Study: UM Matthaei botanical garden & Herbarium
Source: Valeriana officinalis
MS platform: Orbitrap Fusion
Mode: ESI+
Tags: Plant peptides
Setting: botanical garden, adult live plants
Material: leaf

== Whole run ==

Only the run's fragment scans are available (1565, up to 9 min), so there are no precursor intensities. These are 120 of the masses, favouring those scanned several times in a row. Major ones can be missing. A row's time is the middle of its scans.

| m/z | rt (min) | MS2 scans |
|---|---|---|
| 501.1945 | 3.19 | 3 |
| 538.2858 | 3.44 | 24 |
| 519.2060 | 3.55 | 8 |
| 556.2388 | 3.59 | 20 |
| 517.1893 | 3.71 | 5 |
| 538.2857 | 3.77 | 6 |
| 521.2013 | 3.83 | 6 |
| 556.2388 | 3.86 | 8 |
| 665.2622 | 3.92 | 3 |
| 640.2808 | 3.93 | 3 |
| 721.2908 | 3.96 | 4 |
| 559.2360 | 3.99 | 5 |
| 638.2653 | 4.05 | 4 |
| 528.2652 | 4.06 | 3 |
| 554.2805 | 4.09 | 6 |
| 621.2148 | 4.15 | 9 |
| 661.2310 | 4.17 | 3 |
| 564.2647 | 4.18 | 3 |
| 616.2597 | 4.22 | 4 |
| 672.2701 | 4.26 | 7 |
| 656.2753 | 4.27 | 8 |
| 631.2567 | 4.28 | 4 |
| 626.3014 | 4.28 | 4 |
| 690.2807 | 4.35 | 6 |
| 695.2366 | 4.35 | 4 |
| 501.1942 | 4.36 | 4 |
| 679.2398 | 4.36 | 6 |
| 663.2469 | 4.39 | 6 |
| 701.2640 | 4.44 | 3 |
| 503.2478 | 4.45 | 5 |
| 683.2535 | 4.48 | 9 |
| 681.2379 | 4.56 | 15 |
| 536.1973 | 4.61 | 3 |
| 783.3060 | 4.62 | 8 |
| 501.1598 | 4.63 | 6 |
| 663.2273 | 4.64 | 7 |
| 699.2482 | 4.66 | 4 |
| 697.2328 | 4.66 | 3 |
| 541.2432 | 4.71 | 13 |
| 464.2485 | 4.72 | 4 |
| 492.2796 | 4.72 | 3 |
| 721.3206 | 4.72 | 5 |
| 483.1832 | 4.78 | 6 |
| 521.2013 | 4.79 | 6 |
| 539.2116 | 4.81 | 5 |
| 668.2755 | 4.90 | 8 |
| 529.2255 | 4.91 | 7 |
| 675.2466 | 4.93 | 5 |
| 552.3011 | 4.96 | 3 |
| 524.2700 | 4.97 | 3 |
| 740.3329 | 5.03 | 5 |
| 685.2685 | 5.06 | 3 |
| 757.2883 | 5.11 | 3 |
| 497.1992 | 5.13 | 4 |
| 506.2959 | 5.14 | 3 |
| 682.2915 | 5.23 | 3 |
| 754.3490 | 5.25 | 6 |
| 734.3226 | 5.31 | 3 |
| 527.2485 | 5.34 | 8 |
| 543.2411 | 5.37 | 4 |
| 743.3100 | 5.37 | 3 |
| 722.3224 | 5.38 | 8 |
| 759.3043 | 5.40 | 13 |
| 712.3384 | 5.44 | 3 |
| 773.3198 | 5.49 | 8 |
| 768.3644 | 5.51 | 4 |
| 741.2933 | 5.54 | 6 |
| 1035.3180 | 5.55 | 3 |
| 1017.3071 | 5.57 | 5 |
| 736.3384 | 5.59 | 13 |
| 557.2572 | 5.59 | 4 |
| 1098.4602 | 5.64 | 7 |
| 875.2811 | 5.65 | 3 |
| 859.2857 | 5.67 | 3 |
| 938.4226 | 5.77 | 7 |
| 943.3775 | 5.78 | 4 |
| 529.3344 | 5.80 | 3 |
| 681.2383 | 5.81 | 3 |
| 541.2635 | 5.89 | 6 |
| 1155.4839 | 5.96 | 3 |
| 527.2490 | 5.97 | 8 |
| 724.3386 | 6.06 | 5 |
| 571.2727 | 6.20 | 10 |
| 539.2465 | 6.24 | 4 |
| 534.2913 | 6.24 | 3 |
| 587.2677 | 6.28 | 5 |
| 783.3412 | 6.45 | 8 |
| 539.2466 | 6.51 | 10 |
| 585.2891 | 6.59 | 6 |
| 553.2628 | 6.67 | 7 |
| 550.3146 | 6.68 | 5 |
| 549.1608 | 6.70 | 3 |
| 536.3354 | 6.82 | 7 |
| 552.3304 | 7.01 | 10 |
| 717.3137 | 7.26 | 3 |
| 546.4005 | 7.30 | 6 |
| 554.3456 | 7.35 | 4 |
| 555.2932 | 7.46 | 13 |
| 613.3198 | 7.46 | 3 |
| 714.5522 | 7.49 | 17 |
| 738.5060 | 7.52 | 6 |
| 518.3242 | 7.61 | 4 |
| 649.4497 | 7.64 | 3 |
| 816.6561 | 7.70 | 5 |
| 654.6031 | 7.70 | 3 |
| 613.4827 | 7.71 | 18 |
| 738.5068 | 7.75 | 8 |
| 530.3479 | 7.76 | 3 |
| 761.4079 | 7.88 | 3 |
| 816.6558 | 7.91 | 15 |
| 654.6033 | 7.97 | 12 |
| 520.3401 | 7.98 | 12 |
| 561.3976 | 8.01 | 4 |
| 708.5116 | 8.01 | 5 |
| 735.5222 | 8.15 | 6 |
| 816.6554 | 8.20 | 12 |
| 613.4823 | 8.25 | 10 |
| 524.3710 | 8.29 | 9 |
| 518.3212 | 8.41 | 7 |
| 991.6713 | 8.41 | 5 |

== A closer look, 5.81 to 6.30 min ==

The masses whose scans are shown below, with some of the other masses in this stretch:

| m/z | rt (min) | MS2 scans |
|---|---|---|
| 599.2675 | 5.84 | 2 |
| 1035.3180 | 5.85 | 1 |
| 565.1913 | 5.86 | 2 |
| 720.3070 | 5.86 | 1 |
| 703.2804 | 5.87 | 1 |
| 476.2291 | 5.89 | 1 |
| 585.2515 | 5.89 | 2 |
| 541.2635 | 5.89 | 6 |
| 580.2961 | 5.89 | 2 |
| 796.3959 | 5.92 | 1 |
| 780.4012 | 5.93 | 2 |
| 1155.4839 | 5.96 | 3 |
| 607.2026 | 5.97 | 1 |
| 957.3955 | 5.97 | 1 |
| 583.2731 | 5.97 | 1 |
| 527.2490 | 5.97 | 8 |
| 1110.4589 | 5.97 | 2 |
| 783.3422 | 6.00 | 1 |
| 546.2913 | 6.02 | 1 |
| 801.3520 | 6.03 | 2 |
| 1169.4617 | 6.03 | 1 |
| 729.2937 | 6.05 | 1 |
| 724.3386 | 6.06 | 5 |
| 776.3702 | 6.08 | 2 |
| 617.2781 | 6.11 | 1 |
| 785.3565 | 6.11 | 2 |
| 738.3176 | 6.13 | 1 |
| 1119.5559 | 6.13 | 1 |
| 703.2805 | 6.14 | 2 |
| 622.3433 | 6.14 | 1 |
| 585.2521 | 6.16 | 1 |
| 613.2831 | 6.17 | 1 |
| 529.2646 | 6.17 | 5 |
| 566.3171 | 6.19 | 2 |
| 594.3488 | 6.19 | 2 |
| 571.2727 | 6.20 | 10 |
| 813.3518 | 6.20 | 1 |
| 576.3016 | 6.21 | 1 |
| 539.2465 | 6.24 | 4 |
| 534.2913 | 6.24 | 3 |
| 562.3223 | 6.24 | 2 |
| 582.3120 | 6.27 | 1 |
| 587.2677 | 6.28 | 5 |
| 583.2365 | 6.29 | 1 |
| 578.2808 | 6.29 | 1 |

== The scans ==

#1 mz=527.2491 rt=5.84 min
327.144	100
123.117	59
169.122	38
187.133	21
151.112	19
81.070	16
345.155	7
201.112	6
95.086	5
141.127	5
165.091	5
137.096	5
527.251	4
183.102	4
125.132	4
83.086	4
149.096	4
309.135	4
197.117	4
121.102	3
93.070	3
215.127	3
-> Fragments: 169.122 C10H17O2+, 123.117 C9H15+. Tentative composition C26H39O11+.

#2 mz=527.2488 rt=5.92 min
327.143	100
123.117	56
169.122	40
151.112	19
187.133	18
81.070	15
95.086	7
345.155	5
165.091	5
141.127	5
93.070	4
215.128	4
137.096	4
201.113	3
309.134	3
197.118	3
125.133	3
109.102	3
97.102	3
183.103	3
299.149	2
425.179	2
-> Tentative composition C26H39O11+.

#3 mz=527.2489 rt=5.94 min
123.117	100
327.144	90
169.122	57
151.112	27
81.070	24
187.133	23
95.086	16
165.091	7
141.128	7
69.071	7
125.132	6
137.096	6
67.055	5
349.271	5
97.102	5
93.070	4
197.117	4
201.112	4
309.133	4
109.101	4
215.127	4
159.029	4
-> Assigned ions: 169.122 C10H17O2+, 151.112 C10H15O+, 123.117 C9H15+, 81.070 C6H9+. Tentative composition C26H39O11+.

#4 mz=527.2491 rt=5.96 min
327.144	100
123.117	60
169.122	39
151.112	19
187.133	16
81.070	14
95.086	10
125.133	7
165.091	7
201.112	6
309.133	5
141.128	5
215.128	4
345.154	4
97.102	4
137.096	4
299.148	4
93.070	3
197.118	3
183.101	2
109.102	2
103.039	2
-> Fragments: 187.133 C10H19O3+, 169.122 C10H17O2+, 151.112 C10H15O+, 123.117 C9H15+. Tentative composition C26H39O11+.

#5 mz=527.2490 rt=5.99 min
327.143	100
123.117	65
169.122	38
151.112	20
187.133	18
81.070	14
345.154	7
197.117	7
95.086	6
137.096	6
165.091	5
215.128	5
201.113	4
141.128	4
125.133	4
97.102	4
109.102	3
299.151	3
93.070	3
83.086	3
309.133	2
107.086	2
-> Tentative composition C26H39O11+.

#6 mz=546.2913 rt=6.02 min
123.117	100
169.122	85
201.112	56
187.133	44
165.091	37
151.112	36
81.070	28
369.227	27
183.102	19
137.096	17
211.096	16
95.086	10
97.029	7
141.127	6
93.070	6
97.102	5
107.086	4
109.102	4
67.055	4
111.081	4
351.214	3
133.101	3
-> Fragments: 201.112 C10H17O4+, 169.122 C10H17O2+, 123.117 C9H15+. Tentative composition C26H44NO11+.

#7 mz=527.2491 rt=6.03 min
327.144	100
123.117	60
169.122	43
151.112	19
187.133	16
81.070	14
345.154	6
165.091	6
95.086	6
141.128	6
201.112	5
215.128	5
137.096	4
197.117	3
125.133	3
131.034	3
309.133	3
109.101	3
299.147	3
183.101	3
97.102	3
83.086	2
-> Assigned ions: 187.133 C10H19O3+, 169.122 C10H17O2+, 151.112 C10H15O+, 123.117 C9H15+. Tentative composition C26H39O11+.

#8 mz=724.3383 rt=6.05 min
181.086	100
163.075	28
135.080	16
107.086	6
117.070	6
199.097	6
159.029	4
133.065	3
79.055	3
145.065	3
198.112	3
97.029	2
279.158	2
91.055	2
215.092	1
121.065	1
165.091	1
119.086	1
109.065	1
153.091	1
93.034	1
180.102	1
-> Tentative composition C32H54NO17+.

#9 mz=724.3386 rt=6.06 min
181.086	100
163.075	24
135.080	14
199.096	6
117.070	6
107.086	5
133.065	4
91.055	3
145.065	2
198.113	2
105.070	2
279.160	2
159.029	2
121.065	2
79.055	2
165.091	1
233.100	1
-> Peaks explained: 181.086 C10H13O3+, 163.075 C10H11O2+, 135.080 C9H11O+. Tentative composition C32H54NO17+.

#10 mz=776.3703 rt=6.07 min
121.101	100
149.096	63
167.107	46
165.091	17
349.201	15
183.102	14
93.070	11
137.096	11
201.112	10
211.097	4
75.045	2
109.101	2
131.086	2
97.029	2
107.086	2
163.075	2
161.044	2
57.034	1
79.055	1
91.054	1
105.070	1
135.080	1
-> Assigned ions: 149.096 C10H13O+, 121.101 C9H13+. Tentative composition C36H58NO17+.

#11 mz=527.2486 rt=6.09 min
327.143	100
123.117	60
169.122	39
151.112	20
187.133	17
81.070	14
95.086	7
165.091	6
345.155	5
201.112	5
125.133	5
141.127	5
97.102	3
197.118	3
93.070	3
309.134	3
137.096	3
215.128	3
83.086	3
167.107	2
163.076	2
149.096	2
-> Fragments: 169.122 C10H17O2+, 123.117 C9H15+. Tentative composition C26H39O11+.

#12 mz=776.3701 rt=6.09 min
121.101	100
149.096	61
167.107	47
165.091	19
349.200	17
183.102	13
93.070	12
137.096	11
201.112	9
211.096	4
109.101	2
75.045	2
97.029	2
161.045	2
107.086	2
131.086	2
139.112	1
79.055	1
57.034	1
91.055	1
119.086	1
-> Assigned ions: 167.107 C10H15O2+, 165.091 C10H13O2+, 149.096 C10H13O+, 121.101 C9H13+. Tentative composition C36H58NO17+.

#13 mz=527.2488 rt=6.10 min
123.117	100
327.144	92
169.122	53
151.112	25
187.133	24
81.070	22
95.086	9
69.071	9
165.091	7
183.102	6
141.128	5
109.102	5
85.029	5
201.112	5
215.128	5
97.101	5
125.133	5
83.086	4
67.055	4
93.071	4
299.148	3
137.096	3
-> Fragment formulas: 169.122 C10H17O2+, 151.112 C10H15O+, 123.117 C9H15+. Tentative composition C26H39O11+.

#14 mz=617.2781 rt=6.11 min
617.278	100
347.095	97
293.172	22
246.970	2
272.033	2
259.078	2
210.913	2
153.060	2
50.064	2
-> Losses from the precursor: C12H20O10 to 293.172. Tentative composition C27H46NaO14+.

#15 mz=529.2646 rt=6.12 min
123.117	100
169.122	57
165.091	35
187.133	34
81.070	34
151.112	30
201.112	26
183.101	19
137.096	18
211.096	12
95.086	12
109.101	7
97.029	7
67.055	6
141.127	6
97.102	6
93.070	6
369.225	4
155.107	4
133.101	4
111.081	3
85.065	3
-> Assigned product ions: 187.133 C10H19O3+, 169.122 C10H17O2+, 165.091 C10H13O2+, 123.117 C9H15+. Likely formula C26H40O11 ([M+H]+, ion C26H41O11+).

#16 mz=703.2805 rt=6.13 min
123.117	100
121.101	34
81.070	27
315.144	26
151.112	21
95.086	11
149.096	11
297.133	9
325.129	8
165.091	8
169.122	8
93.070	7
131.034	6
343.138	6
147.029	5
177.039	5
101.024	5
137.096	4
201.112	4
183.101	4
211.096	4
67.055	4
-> Fragment formulas: 123.117 C9H15+, 121.101 C9H13+, 81.070 C6H9+. Tentative composition C32H47O17+.

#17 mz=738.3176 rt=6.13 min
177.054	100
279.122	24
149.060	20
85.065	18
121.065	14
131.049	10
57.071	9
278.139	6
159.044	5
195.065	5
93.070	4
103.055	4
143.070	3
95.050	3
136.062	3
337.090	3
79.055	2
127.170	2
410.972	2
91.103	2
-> Assigned product ions: 177.054 C10H9O3+, 149.060 C9H9O2+. Tentative composition C32H52NO18+.

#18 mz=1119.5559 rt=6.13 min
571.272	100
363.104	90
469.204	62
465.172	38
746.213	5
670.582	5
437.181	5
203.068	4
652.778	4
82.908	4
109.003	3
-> The ion is C54H87O24+. Class: Prenol lipids. A better scan would help confirm this.

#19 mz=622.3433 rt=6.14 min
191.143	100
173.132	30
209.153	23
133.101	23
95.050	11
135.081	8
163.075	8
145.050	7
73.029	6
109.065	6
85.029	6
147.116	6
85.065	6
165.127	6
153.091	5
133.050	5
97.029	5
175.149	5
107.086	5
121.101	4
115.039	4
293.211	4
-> Fragments: 191.143 C13H19O+, 173.132 C13H17+, 163.075 C10H11O2+, 135.081 C9H11O+, 133.101 C10H13+, 95.050 C6H7O+. Likely formula C29H48O13 ([M+NH4]+, ion C29H52NO13+).

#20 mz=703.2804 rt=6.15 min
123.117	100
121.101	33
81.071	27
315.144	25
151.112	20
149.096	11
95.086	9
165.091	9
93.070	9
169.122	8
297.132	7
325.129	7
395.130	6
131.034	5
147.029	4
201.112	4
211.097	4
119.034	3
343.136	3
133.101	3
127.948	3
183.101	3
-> Peaks explained: 315.144 C15H23O7+, 123.117 C9H15+, 121.101 C9H13+, 81.071 C6H9+. Tentative composition C32H47O17+.

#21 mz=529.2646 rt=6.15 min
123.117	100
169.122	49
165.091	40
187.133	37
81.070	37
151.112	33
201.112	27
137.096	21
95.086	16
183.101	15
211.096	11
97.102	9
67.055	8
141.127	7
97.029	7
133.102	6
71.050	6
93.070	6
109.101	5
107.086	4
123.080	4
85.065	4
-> Likely formula C26H40O11 ([M+H]+, ion C26H41O11+).

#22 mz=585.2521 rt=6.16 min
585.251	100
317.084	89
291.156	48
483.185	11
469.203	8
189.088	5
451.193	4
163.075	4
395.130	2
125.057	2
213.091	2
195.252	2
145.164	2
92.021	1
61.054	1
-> Assigned product ions: 483.185 C21H32NaO11+, 317.084 C11H18NaO9+, 163.075 C10H11O2+. Tentative composition C26H42NaO13+.

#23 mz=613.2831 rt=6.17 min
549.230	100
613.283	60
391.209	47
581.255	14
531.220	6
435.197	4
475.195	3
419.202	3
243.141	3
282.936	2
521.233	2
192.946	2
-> Tentative composition C28H46NaO13+. This ion alone may not settle the call.

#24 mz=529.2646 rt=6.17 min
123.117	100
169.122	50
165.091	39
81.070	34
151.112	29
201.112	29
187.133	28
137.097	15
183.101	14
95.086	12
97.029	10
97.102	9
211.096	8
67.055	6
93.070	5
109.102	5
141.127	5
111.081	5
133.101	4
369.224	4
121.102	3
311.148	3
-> Assigned product ions: 169.122 C10H17O2+, 165.091 C10H13O2+, 123.117 C9H15+. Likely formula C26H40O11 ([M+H]+, ion C26H41O11+).

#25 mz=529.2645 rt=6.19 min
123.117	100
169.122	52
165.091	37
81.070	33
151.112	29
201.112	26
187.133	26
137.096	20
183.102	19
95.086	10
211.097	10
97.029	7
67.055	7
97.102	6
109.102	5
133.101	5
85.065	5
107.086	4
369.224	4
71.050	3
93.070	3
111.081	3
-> Fragment formulas: 201.112 C10H17O4+, 169.122 C10H17O2+, 165.091 C10H13O2+, 151.112 C10H15O+, 123.117 C9H15+, 81.070 C6H9+. Likely formula C26H40O11 ([M+H]+, ion C26H41O11+).

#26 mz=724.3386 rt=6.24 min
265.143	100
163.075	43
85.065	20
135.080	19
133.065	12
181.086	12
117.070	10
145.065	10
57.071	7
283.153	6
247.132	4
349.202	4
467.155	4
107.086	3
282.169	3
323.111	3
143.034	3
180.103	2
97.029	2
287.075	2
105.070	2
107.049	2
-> Assigned ions: 265.143 C15H21O4+, 163.075 C10H11O2+, 135.080 C9H11O+, 85.065 C5H9O+. Likely formula C32H50O17 ([M+NH4]+, ion C32H54NO17+).

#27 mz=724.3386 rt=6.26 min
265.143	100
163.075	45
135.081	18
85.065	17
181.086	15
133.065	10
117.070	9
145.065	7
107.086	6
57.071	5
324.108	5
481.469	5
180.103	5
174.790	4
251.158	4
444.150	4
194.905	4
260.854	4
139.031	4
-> Likely formula C32H50O17 ([M+NH4]+, ion C32H54NO17+).

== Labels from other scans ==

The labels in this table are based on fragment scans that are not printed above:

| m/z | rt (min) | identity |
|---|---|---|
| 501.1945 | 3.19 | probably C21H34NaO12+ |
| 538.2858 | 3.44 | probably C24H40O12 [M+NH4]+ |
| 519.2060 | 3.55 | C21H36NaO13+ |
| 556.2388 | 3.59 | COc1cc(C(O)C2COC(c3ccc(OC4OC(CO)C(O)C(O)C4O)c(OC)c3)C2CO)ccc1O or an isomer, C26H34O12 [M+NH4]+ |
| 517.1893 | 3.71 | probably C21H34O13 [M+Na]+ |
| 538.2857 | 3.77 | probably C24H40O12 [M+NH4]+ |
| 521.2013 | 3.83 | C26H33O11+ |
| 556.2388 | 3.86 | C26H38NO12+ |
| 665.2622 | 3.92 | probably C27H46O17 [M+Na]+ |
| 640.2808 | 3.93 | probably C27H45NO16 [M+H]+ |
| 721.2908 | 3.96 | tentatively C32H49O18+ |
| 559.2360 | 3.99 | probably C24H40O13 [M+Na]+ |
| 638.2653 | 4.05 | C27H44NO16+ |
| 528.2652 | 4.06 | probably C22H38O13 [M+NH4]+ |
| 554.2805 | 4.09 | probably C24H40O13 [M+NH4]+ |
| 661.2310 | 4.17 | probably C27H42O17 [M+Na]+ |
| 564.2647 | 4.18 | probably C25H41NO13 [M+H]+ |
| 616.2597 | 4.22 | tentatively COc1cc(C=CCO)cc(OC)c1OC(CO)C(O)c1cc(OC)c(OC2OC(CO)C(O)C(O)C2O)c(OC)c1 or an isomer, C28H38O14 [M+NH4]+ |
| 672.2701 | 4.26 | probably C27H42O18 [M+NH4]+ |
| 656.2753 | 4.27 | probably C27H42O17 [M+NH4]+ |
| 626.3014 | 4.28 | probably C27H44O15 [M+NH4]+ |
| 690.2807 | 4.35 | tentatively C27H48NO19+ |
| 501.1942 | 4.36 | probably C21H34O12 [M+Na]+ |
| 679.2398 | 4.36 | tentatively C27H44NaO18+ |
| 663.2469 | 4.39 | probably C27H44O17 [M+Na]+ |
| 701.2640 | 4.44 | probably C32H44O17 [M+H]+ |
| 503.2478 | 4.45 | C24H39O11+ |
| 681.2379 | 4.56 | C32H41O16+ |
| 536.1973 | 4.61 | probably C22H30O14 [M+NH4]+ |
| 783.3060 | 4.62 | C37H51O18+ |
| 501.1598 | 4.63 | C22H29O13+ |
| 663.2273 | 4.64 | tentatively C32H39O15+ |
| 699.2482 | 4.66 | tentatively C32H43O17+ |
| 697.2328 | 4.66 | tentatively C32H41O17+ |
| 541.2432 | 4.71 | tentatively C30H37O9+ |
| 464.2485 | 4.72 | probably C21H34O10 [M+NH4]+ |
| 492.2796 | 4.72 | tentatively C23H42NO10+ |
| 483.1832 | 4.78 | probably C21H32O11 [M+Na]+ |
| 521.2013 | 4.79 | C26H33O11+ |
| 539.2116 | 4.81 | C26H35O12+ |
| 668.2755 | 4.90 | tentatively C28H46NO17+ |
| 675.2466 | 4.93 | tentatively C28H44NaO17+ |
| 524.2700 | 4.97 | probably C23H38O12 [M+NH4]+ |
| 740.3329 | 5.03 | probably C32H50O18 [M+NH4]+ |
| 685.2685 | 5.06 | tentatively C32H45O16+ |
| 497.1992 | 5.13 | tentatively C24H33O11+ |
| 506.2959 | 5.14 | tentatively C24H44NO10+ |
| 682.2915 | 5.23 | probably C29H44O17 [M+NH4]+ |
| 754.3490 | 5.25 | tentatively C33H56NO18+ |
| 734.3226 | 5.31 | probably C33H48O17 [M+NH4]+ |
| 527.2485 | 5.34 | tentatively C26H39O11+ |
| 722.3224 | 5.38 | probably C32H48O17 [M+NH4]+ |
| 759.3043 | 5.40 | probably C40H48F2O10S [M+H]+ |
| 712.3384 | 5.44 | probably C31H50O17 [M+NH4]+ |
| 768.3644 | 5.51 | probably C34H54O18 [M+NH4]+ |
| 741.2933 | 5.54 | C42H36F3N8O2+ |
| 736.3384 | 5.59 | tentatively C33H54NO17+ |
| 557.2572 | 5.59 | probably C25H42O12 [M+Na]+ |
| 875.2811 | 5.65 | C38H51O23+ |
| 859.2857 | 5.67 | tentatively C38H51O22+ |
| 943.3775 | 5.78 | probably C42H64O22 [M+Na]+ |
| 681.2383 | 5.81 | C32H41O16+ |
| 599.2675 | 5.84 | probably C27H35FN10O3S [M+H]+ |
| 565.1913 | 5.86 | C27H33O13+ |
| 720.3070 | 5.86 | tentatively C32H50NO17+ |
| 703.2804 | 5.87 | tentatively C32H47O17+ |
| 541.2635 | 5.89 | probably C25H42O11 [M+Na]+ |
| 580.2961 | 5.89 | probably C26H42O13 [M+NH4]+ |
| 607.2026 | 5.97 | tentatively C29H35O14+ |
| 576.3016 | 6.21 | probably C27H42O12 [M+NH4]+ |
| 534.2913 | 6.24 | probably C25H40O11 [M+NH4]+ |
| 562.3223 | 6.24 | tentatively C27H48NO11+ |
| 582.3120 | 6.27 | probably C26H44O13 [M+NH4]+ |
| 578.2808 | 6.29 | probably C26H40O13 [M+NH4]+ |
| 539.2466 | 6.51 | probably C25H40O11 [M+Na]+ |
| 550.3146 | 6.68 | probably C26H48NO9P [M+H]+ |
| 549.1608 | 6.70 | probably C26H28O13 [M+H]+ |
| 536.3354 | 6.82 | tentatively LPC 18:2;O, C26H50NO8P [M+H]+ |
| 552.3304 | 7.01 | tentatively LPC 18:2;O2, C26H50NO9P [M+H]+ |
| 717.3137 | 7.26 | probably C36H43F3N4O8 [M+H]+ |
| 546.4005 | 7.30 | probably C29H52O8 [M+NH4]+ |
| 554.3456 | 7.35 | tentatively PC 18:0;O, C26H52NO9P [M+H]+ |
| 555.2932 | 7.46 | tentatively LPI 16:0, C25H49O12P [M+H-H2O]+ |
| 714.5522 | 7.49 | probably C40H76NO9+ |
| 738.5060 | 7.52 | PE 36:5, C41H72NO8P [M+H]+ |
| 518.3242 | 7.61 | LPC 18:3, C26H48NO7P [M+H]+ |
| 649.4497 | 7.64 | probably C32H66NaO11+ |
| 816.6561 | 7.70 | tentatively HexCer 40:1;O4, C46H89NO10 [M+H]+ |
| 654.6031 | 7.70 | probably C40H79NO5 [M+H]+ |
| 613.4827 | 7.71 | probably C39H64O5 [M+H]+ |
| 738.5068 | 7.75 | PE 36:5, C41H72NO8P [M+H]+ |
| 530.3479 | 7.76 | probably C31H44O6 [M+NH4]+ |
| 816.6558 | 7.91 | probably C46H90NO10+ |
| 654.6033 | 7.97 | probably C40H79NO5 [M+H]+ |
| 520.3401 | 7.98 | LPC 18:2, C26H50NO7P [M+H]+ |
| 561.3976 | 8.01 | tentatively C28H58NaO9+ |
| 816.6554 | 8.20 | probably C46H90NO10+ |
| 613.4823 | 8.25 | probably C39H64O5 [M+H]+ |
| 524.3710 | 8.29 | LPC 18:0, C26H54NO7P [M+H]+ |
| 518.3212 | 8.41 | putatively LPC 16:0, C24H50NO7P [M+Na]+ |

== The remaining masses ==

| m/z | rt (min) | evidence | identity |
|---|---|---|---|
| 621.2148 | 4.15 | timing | probably [M+Na]+ of the molecule that gives 616.2597 (C28H38O14) |
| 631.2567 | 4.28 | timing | probably [M+Na]+ of the molecule that gives 626.3014 (C27H44O15) |
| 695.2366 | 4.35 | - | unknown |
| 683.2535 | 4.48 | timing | probably [M+H-H2O]+ of the molecule that gives 701.2640 (C32H44O17) |
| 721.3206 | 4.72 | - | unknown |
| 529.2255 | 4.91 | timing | probably [M+Na]+ of the molecule that gives 524.2700 (C23H38O12) |
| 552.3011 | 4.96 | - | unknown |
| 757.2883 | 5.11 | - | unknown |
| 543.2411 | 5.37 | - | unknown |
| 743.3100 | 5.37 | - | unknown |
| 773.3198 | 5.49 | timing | probably [M+Na]+ of the molecule that gives 768.3644 (C34H54O18) |
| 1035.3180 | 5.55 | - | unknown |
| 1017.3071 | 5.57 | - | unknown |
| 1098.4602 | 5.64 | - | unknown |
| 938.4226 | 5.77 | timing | probably [M+NH4]+ of the molecule that gives 943.3775 (C42H64O22) |
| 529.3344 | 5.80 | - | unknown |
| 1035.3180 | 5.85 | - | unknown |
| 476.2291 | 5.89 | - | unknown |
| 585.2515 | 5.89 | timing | probably [M+Na]+ of the molecule that gives 580.2961 (C26H42O13) |
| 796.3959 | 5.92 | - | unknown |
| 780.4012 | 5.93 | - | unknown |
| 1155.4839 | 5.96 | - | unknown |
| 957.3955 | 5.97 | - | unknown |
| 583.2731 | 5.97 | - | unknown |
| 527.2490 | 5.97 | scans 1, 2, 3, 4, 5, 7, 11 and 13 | tentatively C26H39O11+ |
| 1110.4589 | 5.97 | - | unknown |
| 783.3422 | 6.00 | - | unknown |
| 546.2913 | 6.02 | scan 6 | tentatively C26H44NO11+ |
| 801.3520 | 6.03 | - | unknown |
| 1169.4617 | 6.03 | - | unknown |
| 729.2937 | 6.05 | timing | probably [M+Na]+ of the molecule that gives 724.3386 (C32H50O17) |
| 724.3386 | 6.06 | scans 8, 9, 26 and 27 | probably C32H50O17 [M+NH4]+ |
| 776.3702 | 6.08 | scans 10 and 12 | tentatively C36H58NO17+ |
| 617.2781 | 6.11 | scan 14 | tentatively C27H46NaO14+ |
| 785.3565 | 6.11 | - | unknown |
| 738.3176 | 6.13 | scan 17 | tentatively C32H52NO18+ |
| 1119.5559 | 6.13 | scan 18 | probably C54H87O24+ |
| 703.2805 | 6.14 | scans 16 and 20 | tentatively C32H47O17+ |
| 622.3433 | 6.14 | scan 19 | probably C29H48O13 [M+NH4]+ |
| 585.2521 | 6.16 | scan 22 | tentatively C26H42NaO13+ |
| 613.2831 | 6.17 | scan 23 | tentatively C28H46NaO13+ |
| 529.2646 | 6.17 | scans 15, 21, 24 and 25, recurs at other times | probably C26H40O11 [M+H]+ (perhaps background, or a peak's tail) |
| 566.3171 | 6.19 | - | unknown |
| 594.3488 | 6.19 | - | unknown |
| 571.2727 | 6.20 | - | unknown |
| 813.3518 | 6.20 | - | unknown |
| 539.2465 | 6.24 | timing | probably [M+Na]+ of the molecule that gives 534.2913 (C25H40O11) |
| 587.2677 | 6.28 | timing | probably [M+Na]+ of the molecule that gives 582.3120 (C26H44O13) |
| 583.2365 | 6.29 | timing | probably [M+Na]+ of the molecule that gives 578.2808 (C26H40O13) |
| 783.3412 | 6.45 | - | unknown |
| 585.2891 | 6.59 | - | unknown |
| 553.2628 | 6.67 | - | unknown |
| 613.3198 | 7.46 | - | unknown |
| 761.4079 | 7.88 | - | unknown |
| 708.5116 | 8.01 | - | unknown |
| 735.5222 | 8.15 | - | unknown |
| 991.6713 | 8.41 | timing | probably [2M+H]+ of the molecule that gives 518.3212 (putatively LPC 16:0) |

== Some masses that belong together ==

- At 4.22 min, 2 masses probably come from one molecule, tentatively COc1cc(C=CCO)cc(OC)c1OC(CO)C(O)c1cc(OC)c(OC2OC(CO)C(O)C(O)C2O)c(OC)c1 or an isomer (C28H38O14): 616.2597 [M+NH4]+ and 621.2148 [M+Na]+.
- At 4.28 min, 2 masses probably come from one molecule, C27H44O15: 626.3014 [M+NH4]+ and 631.2567 [M+Na]+.
- At 4.44 min, 2 masses probably come from one molecule, C32H44O17: 701.2640 [M+H]+ and 683.2535 [M+H-H2O]+.
- At 4.97 min, 2 masses probably come from one molecule, C23H38O12: 524.2700 [M+NH4]+ and 529.2255 [M+Na]+.
- At 5.51 min, 2 masses probably come from one molecule, C34H54O18: 768.3644 [M+NH4]+ and 773.3198 [M+Na]+.
- At 5.78 min, 2 masses probably come from one molecule, C42H64O22: 943.3775 [M+Na]+ and 938.4226 [M+NH4]+.
- At 5.89 min, 2 masses probably come from one molecule, C26H42O13: 580.2961 [M+NH4]+ and 585.2515 [M+Na]+.
- At 6.06 min, 2 masses probably come from one molecule, C32H50O17: 724.3386 [M+NH4]+ and 729.2937 [M+Na]+.
- At 6.24 min, 2 masses probably come from one molecule, C25H40O11: 534.2913 [M+NH4]+ and 539.2465 [M+Na]+.
- At 6.27 min, 2 masses probably come from one molecule, C26H44O13: 582.3120 [M+NH4]+ and 587.2677 [M+Na]+.
- At 6.29 min, 2 masses probably come from one molecule, C26H40O13: 578.2808 [M+NH4]+ and 583.2365 [M+Na]+.
- At 8.41 min, 2 masses probably come from one molecule, putatively LPC 16:0 (C24H50NO7P): 518.3212 [M+Na]+ and 991.6713 [2M+H]+.